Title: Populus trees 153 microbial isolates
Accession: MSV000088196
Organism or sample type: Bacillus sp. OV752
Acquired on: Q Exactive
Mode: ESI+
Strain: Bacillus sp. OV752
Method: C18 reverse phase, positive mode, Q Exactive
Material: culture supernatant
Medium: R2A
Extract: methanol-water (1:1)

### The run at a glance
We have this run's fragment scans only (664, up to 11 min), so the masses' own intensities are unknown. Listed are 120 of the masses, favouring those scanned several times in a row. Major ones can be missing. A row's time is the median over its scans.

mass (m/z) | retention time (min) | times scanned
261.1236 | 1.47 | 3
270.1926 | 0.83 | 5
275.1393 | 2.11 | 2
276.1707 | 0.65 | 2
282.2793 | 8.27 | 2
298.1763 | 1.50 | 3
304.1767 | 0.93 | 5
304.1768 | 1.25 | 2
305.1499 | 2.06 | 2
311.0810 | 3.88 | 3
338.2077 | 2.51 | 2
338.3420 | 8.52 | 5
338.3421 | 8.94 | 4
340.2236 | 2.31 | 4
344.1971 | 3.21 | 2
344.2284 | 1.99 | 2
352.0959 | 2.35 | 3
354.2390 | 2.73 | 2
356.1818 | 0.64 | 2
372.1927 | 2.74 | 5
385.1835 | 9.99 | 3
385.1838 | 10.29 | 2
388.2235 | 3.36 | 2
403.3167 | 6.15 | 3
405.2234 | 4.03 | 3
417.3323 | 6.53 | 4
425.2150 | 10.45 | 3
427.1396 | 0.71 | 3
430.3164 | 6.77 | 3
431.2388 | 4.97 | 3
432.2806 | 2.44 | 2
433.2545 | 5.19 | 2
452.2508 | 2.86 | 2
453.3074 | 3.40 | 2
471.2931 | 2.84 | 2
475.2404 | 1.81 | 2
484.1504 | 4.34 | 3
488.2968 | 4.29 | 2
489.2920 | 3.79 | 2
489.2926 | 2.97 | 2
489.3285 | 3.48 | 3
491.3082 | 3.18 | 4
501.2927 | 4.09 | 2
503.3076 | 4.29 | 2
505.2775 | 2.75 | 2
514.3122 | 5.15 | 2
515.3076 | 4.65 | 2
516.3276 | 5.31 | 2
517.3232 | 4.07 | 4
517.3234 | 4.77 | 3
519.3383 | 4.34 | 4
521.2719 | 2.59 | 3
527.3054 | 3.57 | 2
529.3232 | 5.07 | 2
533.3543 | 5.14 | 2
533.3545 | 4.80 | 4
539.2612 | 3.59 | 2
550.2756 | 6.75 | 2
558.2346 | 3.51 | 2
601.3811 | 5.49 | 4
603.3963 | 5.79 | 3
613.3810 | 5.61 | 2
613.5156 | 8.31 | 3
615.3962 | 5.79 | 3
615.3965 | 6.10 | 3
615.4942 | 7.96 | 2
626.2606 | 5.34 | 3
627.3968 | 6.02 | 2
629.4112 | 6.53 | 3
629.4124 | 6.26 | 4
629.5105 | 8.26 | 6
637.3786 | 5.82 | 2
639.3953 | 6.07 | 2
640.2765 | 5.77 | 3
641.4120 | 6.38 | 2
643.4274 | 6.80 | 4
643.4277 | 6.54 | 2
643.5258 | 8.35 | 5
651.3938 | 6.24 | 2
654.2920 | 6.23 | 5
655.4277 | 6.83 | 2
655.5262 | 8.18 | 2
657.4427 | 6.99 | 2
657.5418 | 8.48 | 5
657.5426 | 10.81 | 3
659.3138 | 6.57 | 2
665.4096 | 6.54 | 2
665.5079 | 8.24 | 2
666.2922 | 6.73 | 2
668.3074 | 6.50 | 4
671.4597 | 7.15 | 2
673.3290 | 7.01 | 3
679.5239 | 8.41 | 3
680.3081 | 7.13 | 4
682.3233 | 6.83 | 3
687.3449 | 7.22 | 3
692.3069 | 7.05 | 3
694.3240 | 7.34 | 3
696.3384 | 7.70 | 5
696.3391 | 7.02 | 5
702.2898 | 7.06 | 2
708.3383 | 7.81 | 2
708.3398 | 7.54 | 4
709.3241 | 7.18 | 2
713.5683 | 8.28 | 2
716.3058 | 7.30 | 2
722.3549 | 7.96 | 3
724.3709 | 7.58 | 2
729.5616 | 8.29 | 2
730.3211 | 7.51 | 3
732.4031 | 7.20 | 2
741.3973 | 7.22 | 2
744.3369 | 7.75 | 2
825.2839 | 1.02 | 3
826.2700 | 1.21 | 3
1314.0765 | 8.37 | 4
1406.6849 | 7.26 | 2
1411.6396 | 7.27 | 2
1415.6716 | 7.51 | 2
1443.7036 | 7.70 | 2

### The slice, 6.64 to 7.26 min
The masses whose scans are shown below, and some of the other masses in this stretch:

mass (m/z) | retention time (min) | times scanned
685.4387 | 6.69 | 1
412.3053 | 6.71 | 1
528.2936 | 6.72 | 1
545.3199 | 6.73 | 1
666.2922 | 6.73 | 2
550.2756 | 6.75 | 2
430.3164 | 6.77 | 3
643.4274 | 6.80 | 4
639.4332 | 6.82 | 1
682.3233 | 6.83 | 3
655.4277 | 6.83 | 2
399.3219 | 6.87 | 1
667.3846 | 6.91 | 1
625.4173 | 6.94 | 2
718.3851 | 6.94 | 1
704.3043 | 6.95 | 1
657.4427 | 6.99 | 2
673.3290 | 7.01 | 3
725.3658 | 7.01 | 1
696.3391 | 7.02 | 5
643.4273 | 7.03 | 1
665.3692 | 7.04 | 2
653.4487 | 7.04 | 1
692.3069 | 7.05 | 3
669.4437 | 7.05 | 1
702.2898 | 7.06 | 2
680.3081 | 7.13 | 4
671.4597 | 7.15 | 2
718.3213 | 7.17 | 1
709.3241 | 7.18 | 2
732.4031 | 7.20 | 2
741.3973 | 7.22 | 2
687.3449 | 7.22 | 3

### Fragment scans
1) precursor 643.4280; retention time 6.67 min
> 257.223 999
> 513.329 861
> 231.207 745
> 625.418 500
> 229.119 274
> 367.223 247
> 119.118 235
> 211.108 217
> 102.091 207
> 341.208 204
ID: C32H59N4O9+; most likely C32H58N4O9 as [M+H]+. No structure assigned. Class: Fatty Acyls.
Peak formulas, by exact mass:
625.418 C32H57N4O8+ (loss of H2O)
513.329 C25H45N4O7+
367.223 C19H31N2O5+
341.208 C17H29N2O5+
257.223 C14H29N2O2+
231.207 C12H27N2O2+
229.119 C10H17N2O4+
211.108 C10H15N2O3+
119.118 C5H15N2O+
102.091 C5H12NO+

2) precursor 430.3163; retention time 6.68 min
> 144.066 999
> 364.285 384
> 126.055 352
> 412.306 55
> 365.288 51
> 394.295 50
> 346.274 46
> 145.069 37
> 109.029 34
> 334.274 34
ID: The ion is C23H44NO6+.
Peak formulas, by exact mass:
412.306 C23H42NO5+ (loss of H2O)
394.295 C23H40NO4+ (loss of 2 H2O)
364.285 C22H38NO3+
346.274 C22H36NO2+
144.066 C6H10NO3+
126.055 C6H8NO2+

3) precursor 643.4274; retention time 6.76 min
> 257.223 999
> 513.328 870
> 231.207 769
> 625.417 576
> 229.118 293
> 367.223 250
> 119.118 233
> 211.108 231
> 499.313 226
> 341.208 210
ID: C32H59N4O9+; most likely C32H58N4O9 as [M+H]+. No structure assigned. Class: Fatty Acyls.
Peak formulas, by exact mass:
625.417 C32H57N4O8+ (loss of H2O)
513.328 C25H45N4O7+
499.313 C24H43N4O7+
367.223 C19H31N2O5+
341.208 C17H29N2O5+
257.223 C14H29N2O2+
231.207 C12H27N2O2+
229.118 C10H17N2O4+
211.108 C10H15N2O3+
119.118 C5H15N2O+

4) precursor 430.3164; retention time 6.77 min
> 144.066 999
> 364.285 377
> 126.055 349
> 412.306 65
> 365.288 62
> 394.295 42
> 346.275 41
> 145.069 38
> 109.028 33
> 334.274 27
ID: The ion is C23H44NO6+.
Peak formulas, by exact mass:
412.306 C23H42NO5+ (loss of H2O)
394.295 C23H40NO4+ (loss of 2 H2O)
364.285 C22H38NO3+
346.275 C22H36NO2+
144.066 C6H10NO3+
126.055 C6H8NO2+

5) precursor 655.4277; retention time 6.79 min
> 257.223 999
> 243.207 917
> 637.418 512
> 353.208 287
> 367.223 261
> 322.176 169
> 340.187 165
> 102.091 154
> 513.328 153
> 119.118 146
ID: C33H59N4O9+; most likely C33H58N4O9 as [M+H]+. No structure assigned.
Peak formulas, by exact mass:
637.418 C33H57N4O8+ (loss of H2O)
513.328 C25H45N4O7+
367.223 C19H31N2O5+
353.208 C18H29N2O5+
340.187 C16H26N3O5+
322.176 C16H24N3O4+
257.223 C14H29N2O2+
243.207 C13H27N2O2+
119.118 C5H15N2O+
102.091 C5H12NO+

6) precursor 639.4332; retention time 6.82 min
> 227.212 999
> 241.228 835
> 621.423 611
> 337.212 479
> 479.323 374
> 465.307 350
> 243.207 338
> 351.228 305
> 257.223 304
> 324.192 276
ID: C33H59N4O8+; most likely C33H58N4O8 as [M+H]+. No structure assigned.
Peak formulas, by exact mass:
621.423 C33H57N4O7+ (loss of H2O)
479.323 C25H43N4O5+
465.307 C24H41N4O5+
351.228 C19H31N2O4+
337.212 C18H29N2O4+
324.192 C16H26N3O4+
257.223 C14H29N2O2+
243.207 C13H27N2O2+
241.228 C14H29N2O+
227.212 C13H27N2O+

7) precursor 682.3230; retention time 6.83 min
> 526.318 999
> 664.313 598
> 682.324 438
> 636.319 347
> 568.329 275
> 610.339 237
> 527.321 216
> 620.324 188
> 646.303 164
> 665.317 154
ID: Formula C36H42F3N5O5 ([M+H]+), rings plus double bonds: 17. No structure assigned.
Peak formulas, by exact mass:
682.324 C36H43F3N5O5+ precursor
664.313 C36H41F3N5O4+ (loss of H2O)
646.303 C36H39F3N5O3+ (loss of 2 H2O)
636.319 C35H41F3N5O3+ (loss of CH2O2)
610.339 C34H43F3N5O2+ (loss of C2O3)

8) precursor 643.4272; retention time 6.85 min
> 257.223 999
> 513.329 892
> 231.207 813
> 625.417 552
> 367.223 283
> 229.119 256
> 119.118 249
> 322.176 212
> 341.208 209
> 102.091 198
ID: C32H59N4O9+; most likely C32H58N4O9 as [M+H]+. No structure assigned.
Peak formulas, by exact mass:
625.417 C32H57N4O8+ (loss of H2O)
513.329 C25H45N4O7+
367.223 C19H31N2O5+
341.208 C17H29N2O5+
322.176 C16H24N3O4+
257.223 C14H29N2O2+
231.207 C12H27N2O2+
229.119 C10H17N2O4+
119.118 C5H15N2O+
102.091 C5H12NO+

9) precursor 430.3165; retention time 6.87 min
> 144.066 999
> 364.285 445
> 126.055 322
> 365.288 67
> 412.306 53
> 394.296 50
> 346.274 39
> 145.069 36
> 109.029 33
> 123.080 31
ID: The ion is C23H44NO6+.
Peak formulas, by exact mass:
412.306 C23H42NO5+ (loss of H2O)
394.296 C23H40NO4+ (loss of 2 H2O)
364.285 C22H38NO3+
144.066 C6H10NO3+
126.055 C6H8NO2+

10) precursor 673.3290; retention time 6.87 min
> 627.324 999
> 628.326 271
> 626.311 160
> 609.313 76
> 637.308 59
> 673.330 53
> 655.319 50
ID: Formula C29H43F3N8O7 ([M+H]+), rings plus double bonds: 11. No structure assigned.
Peak formulas, by exact mass:
673.330 C29H44F3N8O7+ precursor
655.319 C29H42F3N8O6+ (loss of H2O)
637.308 C29H40F3N8O5+ (loss of 2 H2O)
627.324 C28H42F3N8O5+ (loss of CH2O2)
626.311 C28H42F2N7O7+ (loss of CH2FN)
609.313 C28H40F3N8O4+ (loss of CH2O2 + H2O)

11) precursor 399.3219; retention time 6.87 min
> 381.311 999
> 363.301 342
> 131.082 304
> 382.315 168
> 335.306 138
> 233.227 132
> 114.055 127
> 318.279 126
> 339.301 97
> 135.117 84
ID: C22H43N2O4+; most likely C22H42N2O4 as [M+H]+. No structure assigned. Class: Carboxylic acids and derivatives.
Peak formulas, by exact mass:
381.311 C22H41N2O3+ (loss of H2O)
363.301 C22H39N2O2+ (loss of 2 H2O)
339.301 C20H39N2O2+ (loss of C2H4O2)
335.306 C21H39N2O+ (loss of CH2O2 + H2O)
318.279 C21H36NO+
233.227 C17H29+
135.117 C10H15+
131.082 C5H11N2O2+
114.055 C5H8NO2+

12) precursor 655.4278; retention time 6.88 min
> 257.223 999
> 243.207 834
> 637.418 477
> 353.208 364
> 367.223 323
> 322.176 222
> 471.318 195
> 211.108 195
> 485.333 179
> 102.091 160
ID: C33H59N4O9+; most likely C33H58N4O9 as [M+H]+. No structure assigned.
Peak formulas, by exact mass:
637.418 C33H57N4O8+ (loss of H2O)
485.333 C24H45N4O6+
471.318 C23H43N4O6+
367.223 C19H31N2O5+
353.208 C18H29N2O5+
322.176 C16H24N3O4+
257.223 C14H29N2O2+
243.207 C13H27N2O2+
211.108 C10H15N2O3+
102.091 C5H12NO+

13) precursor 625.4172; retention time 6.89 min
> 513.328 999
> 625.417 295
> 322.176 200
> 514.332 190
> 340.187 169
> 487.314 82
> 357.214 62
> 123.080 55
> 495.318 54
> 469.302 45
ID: Tentative composition C32H57N4O8+.
Peak formulas, by exact mass:
625.417 C32H57N4O8+ precursor
513.328 C25H45N4O7+
495.318 C25H43N4O6+
487.314 C23H43N4O7+
469.302 C23H41N4O6+
357.214 C16H29N4O5+
340.187 C16H26N3O5+
322.176 C16H24N3O4+
123.080 C8H11O+

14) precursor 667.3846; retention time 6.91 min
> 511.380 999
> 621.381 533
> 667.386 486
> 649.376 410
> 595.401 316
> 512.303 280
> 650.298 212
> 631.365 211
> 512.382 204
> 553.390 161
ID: Neutral losses: H2O to 649.376, 2 H2O to 631.365, CH2O2 to 621.381. No confident formula. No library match.

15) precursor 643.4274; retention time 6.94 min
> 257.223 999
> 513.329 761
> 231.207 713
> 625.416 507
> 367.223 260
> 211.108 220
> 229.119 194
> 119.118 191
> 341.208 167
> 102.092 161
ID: C32H59N4O9+; most likely C32H58N4O9 as [M+H]+. No structure assigned.
Peak formulas, by exact mass:
625.416 C32H57N4O8+ (loss of H2O)
513.329 C25H45N4O7+
367.223 C19H31N2O5+
341.208 C17H29N2O5+
257.223 C14H29N2O2+
231.207 C12H27N2O2+
229.119 C10H17N2O4+
211.108 C10H15N2O3+
119.118 C5H15N2O+
102.092 C5H12NO+

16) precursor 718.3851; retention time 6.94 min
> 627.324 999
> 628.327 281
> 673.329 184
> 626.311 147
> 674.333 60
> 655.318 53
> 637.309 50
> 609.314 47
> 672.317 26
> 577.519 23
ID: Neutral losses: C2H7N to 673.329, C3H9NO2 to 627.324. No confident formula. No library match.

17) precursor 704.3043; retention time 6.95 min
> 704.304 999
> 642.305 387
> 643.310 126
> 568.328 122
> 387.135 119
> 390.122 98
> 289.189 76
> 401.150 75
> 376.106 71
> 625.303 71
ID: No confident formula. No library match.

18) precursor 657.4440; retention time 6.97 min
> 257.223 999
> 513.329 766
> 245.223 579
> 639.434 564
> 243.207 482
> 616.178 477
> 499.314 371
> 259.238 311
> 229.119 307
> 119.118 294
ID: C33H61N4O9+; most likely C33H60N4O9 as [M+H]+. No structure assigned.
Peak formulas, by exact mass:
639.434 C33H59N4O8+ (loss of H2O)
513.329 C25H45N4O7+
499.314 C24H43N4O7+
259.238 C14H31N2O2+
257.223 C14H29N2O2+
245.223 C13H29N2O2+
243.207 C13H27N2O2+
229.119 C10H17N2O4+
119.118 C5H15N2O+

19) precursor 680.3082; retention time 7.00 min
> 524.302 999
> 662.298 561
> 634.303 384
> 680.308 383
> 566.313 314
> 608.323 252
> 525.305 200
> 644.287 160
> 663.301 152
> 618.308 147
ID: Precursor ion composition C36H44F2N5O4S+; no structure assigned.
Peak formulas, by exact mass:
680.308 C36H44F2N5O4S+ precursor
662.298 C36H42F2N5O3S+ (loss of H2O)
644.287 C36H40F2N5O2S+ (loss of 2 H2O)
634.303 C35H42F2N5O2S+ (loss of CH2O2)
618.308 C35H42F2N5OS+ (loss of CH2O3)

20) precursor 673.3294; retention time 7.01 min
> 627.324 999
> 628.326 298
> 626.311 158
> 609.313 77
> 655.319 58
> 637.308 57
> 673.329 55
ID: Formula only (level 4): ion C39H46FN2O7+; adduct uncertain.
Peak formulas, by exact mass:
673.329 C39H46FN2O7+ precursor
655.319 C39H44FN2O6+ (loss of H2O)
637.308 C39H42FN2O5+ (loss of 2 H2O)
627.324 C38H44FN2O5+ (loss of CH2O2)
626.311 C38H44NO7+ (loss of CH2FN)
609.313 C38H42FN2O4+ (loss of CH2O2 + H2O)

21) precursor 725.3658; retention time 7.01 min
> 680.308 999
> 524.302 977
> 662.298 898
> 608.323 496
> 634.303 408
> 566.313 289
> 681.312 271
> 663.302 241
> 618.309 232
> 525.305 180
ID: Neutral losses: C2H7N to 680.308, C3H9NO2 to 634.303. No confident formula. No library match.

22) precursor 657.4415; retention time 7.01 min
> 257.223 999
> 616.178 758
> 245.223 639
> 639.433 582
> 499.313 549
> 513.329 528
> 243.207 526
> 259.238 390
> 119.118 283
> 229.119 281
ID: C33H61N4O9+; most likely C33H60N4O9 as [M+H]+. No structure assigned.
Peak formulas, by exact mass:
639.433 C33H59N4O8+ (loss of H2O)
513.329 C25H45N4O7+
499.313 C24H43N4O7+
259.238 C14H31N2O2+
257.223 C14H29N2O2+
245.223 C13H29N2O2+
243.207 C13H27N2O2+
229.119 C10H17N2O4+
119.118 C5H15N2O+

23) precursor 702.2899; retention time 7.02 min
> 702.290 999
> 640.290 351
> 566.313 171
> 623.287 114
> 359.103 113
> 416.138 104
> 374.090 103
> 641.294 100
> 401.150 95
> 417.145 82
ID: Best formula C32H40FN7O10 as [M+H]+; not identified further.
Peak formulas, by exact mass:
702.290 C32H41FN7O10+ precursor
640.290 C31H39FN7O7+ (loss of CH2O3)
623.287 C31H38FN7O6+•
566.313 C31H41FN5O4+
416.138 C19H19FN5O5+

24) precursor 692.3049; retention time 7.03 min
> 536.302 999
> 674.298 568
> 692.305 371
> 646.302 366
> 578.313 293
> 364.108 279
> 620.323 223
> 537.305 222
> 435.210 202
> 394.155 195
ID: Tentative composition C38H46NO11+.
Peak formulas, by exact mass:
692.305 C38H46NO11+ precursor
674.298 C38H44NO10+ (loss of H2O)
646.302 C37H44NO9+ (loss of CH2O2)
620.323 C36H46NO8+ (loss of C2O3)
578.313 C34H44NO7+
536.302 C32H42NO6+
435.210 C19H33NO10+•
394.155 C27H22O3+•

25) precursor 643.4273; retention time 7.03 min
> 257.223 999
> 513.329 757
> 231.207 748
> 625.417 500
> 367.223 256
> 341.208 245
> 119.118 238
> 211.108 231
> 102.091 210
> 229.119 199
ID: C32H59N4O9+; most likely C32H58N4O9 as [M+H]+. No structure assigned. Class: Fatty Acyls.
Peak formulas, by exact mass:
625.417 C32H57N4O8+ (loss of H2O)
513.329 C25H45N4O7+
367.223 C19H31N2O5+
341.208 C17H29N2O5+
257.223 C14H29N2O2+
231.207 C12H27N2O2+
229.119 C10H17N2O4+
211.108 C10H15N2O3+
119.118 C5H15N2O+
102.091 C5H12NO+

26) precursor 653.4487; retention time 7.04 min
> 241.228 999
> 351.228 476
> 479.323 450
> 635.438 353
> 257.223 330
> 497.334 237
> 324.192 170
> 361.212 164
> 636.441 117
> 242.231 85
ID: C34H61N4O8+; most likely C34H60N4O8 as [M+H]+. No structure assigned. Class: Fatty Acyls.
Peak formulas, by exact mass:
635.438 C34H59N4O7+ (loss of H2O)
497.334 C25H45N4O6+
479.323 C25H43N4O5+
361.212 C20H29N2O4+
351.228 C19H31N2O4+
324.192 C16H26N3O4+
257.223 C14H29N2O2+
241.228 C14H29N2O+

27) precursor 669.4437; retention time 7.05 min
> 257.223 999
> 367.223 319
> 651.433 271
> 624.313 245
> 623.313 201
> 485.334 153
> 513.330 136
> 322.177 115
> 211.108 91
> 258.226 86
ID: C34H61N4O9+; most likely C34H60N4O9 as [M+H]+. No structure assigned.
Peak formulas, by exact mass:
651.433 C34H59N4O8+ (loss of H2O)
485.334 C24H45N4O6+
367.223 C19H31N2O5+
322.177 C16H24N3O4+
257.223 C14H29N2O2+
211.108 C10H15N2O3+
Possible structures for C34H60N4O9 [M+H]+ (probability):
10% CC(C)CCCC=CC(=O)N(O)CCCCCNC(=O)CC(O)(CC(=O)NCCCCCN(O)C(=O)C=CCCCC(C)C)C(=O)O
90% not listed

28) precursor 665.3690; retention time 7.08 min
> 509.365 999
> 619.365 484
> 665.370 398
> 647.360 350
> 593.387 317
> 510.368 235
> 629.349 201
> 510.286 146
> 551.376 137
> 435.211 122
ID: Neutral losses: H2O to 647.360, 2 H2O to 629.349, CH2O2 to 619.365. No confident formula. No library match.

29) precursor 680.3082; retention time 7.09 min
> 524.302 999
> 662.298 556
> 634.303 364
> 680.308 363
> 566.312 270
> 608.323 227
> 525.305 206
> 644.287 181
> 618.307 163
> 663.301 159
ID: Formula C38H46FNO7S ([M+H]+), rings plus double bonds: 16. No structure assigned.
Peak formulas, by exact mass:
680.308 C38H47FNO7S+ precursor
662.298 C38H45FNO6S+ (loss of H2O)
644.287 C38H43FNO5S+ (loss of 2 H2O)
634.303 C37H45FNO5S+ (loss of CH2O2)
618.307 C37H45FNO4S+ (loss of CH2O3)
608.323 C36H47FNO4S+ (loss of C2O3)

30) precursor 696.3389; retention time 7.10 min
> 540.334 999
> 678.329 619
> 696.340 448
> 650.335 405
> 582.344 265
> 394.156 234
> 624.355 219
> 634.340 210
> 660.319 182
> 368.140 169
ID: Formula only (level 4): C40H46FN5O3S, [M+H]+.
Peak formulas, by exact mass:
696.340 C40H47FN5O3S+ precursor
678.329 C40H45FN5O2S+ (loss of H2O)
660.319 C40H43FN5OS+ (loss of 2 H2O)
650.335 C39H45FN5OS+ (loss of CH2O2)
634.340 C39H45FN5S+ (loss of CH2O3)
624.355 C38H47FN5S+ (loss of C2O3)
582.344 C35H44N5O3+

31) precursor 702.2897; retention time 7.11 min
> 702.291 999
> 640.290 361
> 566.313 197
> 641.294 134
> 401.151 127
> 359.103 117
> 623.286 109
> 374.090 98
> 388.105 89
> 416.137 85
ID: Appears at about the same time as scan 29, and together they fit one molecule, C38H46FNO7S, as [M+H]+ there and [M+Na]+ here. Without that clue: Formula only (level 4): C32H40FN7O10, [M+H]+.
Peak formulas, by exact mass:
702.291 C32H41FN7O10+ precursor
640.290 C31H39FN7O7+ (loss of CH2O3)
566.313 C31H41FN5O4+
416.137 C19H19FN5O5+

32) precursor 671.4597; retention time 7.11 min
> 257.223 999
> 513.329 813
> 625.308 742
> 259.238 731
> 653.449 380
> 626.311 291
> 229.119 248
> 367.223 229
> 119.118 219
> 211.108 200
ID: Tentative composition C34H63N4O9+.
Peak formulas, by exact mass:
653.449 C34H61N4O8+ (loss of H2O)
513.329 C25H45N4O7+
367.223 C19H31N2O5+
259.238 C14H31N2O2+
257.223 C14H29N2O2+
229.119 C10H17N2O4+
211.108 C10H15N2O3+
119.118 C5H15N2O+

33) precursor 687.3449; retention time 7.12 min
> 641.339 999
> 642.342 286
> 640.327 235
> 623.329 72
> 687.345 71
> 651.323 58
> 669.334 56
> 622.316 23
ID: Formula only (level 4): ion C30H46F3N8O7+; adduct uncertain.
Peak formulas, by exact mass:
687.345 C30H46F3N8O7+ precursor
669.334 C30H44F3N8O6+ (loss of H2O)
651.323 C30H42F3N8O5+ (loss of 2 H2O)
641.339 C29H44F3N8O5+ (loss of CH2O2)
640.327 C29H44F2N7O7+ (loss of CH2FN)
623.329 C29H42F3N8O4+ (loss of CH2O2 + H2O)

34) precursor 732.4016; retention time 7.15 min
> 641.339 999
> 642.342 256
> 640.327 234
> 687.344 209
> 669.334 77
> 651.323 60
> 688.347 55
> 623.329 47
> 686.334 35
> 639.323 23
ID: Neutral losses: C2H7N to 687.344, C3H9NO2 to 641.339. No confident formula. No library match.

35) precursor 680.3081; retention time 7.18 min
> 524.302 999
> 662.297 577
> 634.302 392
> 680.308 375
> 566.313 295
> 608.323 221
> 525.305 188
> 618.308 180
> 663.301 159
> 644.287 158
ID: Ion C36H44F2N5O4S+; neutral C36H43F2N5O4S, RDBE 17; structure open.
Peak formulas, by exact mass:
680.308 C36H44F2N5O4S+ precursor
662.297 C36H42F2N5O3S+ (loss of H2O)
644.287 C36H40F2N5O2S+ (loss of 2 H2O)
634.302 C35H42F2N5O2S+ (loss of CH2O2)
618.308 C35H42F2N5OS+ (loss of CH2O3)

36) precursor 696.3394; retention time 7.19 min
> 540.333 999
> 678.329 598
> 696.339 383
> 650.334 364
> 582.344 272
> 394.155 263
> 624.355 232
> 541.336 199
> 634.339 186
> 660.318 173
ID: The ion is best explained as C37H45F3N5O5+.
Peak formulas, by exact mass:
696.339 C37H45F3N5O5+ precursor
678.329 C37H43F3N5O4+ (loss of H2O)
660.318 C37H41F3N5O3+ (loss of 2 H2O)
650.334 C36H43F3N5O3+ (loss of CH2O2)
624.355 C35H45F3N5O2+ (loss of C2O3)

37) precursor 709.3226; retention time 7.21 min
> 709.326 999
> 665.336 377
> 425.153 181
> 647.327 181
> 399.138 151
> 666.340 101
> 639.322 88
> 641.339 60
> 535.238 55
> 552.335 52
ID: No confident formula. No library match.

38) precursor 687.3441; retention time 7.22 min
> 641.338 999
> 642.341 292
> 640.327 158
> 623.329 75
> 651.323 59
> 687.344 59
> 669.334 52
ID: The ion is best explained as C30H46F3N8O7+.
Peak formulas, by exact mass:
687.344 C30H46F3N8O7+ precursor
669.334 C30H44F3N8O6+ (loss of H2O)
651.323 C30H42F3N8O5+ (loss of 2 H2O)
641.338 C29H44F3N8O5+ (loss of CH2O2)
640.327 C29H44F2N7O7+ (loss of CH2FN)
623.329 C29H42F3N8O4+ (loss of CH2O2 + H2O)

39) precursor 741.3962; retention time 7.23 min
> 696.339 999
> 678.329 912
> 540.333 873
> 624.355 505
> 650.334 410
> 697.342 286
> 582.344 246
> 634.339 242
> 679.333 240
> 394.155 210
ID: Neutral losses: C2H7N to 696.339, C3H9NO2 to 650.334. No confident formula. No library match.

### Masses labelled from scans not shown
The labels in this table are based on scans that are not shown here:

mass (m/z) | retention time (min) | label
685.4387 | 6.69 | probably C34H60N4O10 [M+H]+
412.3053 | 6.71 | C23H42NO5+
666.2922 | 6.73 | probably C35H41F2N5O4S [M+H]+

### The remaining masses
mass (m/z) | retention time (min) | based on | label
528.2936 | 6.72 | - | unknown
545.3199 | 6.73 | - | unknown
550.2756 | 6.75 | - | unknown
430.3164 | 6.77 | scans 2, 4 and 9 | C23H44NO6+
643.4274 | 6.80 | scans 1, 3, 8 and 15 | probably C32H58N4O9 [M+H]+
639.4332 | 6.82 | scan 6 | probably C33H58N4O8 [M+H]+
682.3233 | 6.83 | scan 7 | probably C36H42F3N5O5 [M+H]+
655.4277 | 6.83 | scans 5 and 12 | probably C33H58N4O9 [M+H]+
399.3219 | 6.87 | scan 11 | probably C22H42N2O4 [M+H]+
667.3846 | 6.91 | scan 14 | unknown
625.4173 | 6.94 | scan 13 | tentatively C32H57N4O8+
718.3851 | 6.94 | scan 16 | unknown
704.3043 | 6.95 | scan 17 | unknown
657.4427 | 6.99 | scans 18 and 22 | probably C33H60N4O9 [M+H]+
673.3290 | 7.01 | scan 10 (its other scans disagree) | probably C29H43F3N8O7 [M+H]+
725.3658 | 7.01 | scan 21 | unknown
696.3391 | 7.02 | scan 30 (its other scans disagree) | probably C40H46FN5O3S [M+H]+
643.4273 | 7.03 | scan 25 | probably C32H58N4O9 [M+H]+
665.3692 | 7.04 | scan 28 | unknown
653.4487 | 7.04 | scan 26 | probably C34H60N4O8 [M+H]+
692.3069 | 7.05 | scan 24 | tentatively C38H46NO11+
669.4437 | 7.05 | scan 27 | probably C34H60N4O9 [M+H]+
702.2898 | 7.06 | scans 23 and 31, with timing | probably C32H40FN7O10 [M+H]+, though it may just be [M+Na]+ of the molecule that gives 680.3081 (C38H46FNO7S)
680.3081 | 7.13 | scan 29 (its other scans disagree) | probably C38H46FNO7S [M+H]+
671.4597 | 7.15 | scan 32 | tentatively C34H63N4O9+
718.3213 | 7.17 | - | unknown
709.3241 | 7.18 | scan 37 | unknown
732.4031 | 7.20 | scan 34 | unknown
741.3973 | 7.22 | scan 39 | unknown
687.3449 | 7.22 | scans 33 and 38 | C30H46F3N8O7+